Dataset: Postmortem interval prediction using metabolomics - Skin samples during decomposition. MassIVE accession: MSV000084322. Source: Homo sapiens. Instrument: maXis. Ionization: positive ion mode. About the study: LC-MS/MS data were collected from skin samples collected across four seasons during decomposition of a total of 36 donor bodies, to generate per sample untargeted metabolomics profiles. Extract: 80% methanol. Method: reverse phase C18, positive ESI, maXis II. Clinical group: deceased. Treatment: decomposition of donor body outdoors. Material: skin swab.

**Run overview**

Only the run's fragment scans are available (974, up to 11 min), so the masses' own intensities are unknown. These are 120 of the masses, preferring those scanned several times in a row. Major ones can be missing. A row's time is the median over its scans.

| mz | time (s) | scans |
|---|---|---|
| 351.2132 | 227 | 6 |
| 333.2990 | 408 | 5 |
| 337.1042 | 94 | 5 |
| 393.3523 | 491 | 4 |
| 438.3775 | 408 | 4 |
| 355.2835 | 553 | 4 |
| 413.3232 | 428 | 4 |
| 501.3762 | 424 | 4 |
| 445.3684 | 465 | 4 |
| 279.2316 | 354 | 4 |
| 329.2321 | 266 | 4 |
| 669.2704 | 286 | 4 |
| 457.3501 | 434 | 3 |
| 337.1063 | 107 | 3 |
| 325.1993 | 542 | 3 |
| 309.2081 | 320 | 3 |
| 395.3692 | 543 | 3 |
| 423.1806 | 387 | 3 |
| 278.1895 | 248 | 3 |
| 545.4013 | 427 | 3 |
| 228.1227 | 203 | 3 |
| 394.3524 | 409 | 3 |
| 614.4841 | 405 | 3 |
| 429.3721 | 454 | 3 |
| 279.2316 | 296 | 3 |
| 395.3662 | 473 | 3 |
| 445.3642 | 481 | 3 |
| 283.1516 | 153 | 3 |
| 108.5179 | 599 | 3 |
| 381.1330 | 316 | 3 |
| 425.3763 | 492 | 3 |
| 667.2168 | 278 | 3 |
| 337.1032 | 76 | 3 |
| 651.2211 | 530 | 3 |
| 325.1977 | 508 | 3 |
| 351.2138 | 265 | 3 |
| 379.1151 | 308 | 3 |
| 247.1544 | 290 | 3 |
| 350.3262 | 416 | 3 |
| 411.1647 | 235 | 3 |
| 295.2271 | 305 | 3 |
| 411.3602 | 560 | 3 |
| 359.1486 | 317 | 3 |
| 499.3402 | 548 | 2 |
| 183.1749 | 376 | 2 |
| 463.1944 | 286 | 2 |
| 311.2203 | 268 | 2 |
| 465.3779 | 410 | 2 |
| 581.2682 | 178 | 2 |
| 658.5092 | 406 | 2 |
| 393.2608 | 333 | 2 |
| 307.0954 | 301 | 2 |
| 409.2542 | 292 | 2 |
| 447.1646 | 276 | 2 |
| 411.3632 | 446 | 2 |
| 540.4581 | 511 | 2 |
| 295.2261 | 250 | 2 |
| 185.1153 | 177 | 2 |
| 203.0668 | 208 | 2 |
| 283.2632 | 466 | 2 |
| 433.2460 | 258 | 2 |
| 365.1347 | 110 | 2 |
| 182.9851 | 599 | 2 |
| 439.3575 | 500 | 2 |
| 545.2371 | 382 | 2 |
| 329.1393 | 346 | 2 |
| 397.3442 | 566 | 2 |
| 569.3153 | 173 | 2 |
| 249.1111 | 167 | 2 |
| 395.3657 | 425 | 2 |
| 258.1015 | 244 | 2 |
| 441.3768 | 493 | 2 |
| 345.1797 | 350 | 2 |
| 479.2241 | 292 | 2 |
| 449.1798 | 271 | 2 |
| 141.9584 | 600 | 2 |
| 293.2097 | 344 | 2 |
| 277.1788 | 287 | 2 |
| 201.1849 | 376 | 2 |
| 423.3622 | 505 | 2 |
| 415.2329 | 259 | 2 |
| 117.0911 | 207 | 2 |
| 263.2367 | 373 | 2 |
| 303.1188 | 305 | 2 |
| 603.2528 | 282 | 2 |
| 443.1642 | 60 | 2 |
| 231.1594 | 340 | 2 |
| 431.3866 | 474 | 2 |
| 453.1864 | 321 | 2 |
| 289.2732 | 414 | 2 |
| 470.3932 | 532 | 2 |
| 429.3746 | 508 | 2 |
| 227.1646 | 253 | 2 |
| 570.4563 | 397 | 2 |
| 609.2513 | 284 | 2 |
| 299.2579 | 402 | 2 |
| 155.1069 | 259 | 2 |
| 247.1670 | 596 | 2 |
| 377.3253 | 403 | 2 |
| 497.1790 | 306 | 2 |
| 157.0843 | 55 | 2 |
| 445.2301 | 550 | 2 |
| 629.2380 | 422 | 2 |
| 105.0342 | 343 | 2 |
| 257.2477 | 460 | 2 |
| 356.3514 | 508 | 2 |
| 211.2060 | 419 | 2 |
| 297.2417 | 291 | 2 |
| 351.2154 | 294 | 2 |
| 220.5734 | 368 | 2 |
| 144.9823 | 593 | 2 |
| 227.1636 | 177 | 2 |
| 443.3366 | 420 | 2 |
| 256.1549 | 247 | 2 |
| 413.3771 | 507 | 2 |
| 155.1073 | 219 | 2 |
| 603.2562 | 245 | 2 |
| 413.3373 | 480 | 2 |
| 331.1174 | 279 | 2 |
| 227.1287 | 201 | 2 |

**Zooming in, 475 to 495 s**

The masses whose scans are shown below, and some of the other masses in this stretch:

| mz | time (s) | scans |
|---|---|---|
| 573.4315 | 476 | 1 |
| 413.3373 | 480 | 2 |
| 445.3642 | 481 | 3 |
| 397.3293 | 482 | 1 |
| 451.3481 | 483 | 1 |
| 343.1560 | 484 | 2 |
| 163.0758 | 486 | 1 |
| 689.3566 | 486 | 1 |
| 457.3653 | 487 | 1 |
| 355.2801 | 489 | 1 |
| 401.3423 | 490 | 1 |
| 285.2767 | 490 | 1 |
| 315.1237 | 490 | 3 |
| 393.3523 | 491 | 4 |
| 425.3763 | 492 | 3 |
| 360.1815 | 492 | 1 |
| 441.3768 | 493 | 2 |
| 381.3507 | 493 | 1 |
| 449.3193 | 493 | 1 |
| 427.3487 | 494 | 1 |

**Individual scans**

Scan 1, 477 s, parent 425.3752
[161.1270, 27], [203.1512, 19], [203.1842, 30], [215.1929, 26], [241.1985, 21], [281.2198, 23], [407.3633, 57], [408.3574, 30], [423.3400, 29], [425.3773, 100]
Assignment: Ion formula probably C30H49O+. Some main peaks are unassigned, so the spectrum may be mixed.

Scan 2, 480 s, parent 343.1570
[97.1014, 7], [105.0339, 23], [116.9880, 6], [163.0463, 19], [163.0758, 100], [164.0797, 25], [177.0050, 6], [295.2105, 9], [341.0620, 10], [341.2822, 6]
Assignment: [M+H]+ of C20H22O5, probably Di(propylene glycol) dibenzoate, CC(COCC(C)OC(=O)c1ccccc1)OC(=O)c1ccccc1. This scan alone may not settle the call. Confidence 0.75.
Peak assignments: 97.1014: C7H13+; 105.0339: C7H5O+ benzoyl; 163.0758: C10H11O2+ (*CC(C)OC(=O)c1ccccc1)
Structure candidates for C20H22O5 [M+H]+, most likely first: Di(propylene glycol) dibenzoate, CC(COCC(C)OC(=O)c1ccccc1)OC(=O)c1ccccc1, p=75%; 2-(2-benzoyloxypropoxy)propyl benzoate, CC(COC(=O)c1ccccc1)OCC(C)OC(=O)c1ccccc1, p=3%; none of these, p=22%

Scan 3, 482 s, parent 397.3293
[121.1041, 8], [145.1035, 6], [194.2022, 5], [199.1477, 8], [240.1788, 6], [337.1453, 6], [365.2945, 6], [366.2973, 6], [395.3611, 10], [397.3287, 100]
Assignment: Ion formula probably C24H45O4+. This scan alone may not settle the call.

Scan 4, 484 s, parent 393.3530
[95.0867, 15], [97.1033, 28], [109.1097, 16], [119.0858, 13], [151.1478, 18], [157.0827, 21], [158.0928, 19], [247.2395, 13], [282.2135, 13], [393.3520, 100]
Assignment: Ion formula probably C29H45+. This scan alone may not settle the call.

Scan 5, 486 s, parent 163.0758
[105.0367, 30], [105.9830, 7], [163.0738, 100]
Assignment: The ion is C10H11O2+. This scan alone may not settle the call.

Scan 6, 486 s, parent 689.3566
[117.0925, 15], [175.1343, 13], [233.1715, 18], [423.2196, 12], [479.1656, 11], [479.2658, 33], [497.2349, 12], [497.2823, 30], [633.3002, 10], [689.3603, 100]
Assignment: Precursor loses C4H8 to 633.3002. Low-mass fragments fit 117.0925 C6H13O2+.

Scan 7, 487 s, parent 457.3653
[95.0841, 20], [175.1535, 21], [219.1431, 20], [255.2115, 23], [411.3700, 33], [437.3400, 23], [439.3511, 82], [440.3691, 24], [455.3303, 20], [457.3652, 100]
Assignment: Ion formula probably C30H49O3+.

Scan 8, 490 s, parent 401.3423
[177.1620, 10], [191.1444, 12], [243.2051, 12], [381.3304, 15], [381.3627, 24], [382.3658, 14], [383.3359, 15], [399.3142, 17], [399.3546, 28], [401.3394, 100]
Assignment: Ion formula probably C27H45O2+. This scan alone may not settle the call.

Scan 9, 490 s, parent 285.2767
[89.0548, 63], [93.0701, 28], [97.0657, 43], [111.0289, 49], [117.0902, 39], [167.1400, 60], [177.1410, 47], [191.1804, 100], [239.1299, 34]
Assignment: Ion formula probably C18H37O2+. This scan alone may not settle the call.

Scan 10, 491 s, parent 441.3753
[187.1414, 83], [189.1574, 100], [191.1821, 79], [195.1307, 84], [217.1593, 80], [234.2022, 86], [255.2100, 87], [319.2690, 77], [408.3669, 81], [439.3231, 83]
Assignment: Ion formula probably C30H49O2+. This scan alone may not settle the call. Some main peaks are unassigned, so the spectrum may be mixed.

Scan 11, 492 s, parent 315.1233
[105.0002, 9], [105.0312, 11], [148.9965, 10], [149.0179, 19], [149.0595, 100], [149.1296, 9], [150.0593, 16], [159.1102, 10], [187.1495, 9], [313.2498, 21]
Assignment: [M+H]+ of C18H18O5; best candidate, uncertain: Diethylene glycol dibenzoate, O=C(OCCOCCOC(=O)c1ccccc1)c1ccccc1. Confidence 0.57.
Peak assignments: 149.0595: C9H9O2+ (loss of C9H10O3)
Structure candidates for C18H18O5 [M+H]+, most likely first: Diethylene glycol dibenzoate, O=C(OCCOCCOC(=O)c1ccccc1)c1ccccc1, p=57%; none of these, p=43%

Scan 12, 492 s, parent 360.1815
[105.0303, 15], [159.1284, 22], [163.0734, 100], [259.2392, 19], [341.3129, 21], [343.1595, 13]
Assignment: The ion is C20H26NO5+. This scan alone may not settle the call. Some main peaks are unassigned, so the spectrum may be mixed.

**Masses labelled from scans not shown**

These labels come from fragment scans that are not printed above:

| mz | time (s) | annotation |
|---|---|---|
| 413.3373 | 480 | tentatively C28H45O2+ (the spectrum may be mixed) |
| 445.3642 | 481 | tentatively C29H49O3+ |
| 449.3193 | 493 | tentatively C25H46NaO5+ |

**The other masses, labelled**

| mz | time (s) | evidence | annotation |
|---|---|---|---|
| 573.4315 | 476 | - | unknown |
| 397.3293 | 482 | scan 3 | tentatively C24H45O4+ |
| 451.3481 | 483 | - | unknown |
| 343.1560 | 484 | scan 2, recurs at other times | likely Di(propylene glycol) dibenzoate, C20H22O5 [M+H]+, usually a lab contaminant (perhaps background, or a peak's tail) |
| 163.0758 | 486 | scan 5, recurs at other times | probably C10H11O2+ (perhaps background, or a peak's tail) |
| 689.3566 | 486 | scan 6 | unknown |
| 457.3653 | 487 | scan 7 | tentatively C30H49O3+ |
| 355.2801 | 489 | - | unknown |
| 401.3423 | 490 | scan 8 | tentatively C27H45O2+ |
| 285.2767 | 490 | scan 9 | tentatively C18H37O2+ |
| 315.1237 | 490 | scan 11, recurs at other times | tentatively Diethylene glycol dibenzoate, C18H18O5 [M+H]+, usually a lab contaminant (perhaps background, or a peak's tail) |
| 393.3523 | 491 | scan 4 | tentatively C29H45+ |
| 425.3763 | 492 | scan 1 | tentatively C30H49O+ (the spectrum may be mixed) |
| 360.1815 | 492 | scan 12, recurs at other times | probably C20H26NO5+ (the spectrum may be mixed) (perhaps background, or a peak's tail) |
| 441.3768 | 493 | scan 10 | tentatively C30H49O2+ (the spectrum may be mixed) |
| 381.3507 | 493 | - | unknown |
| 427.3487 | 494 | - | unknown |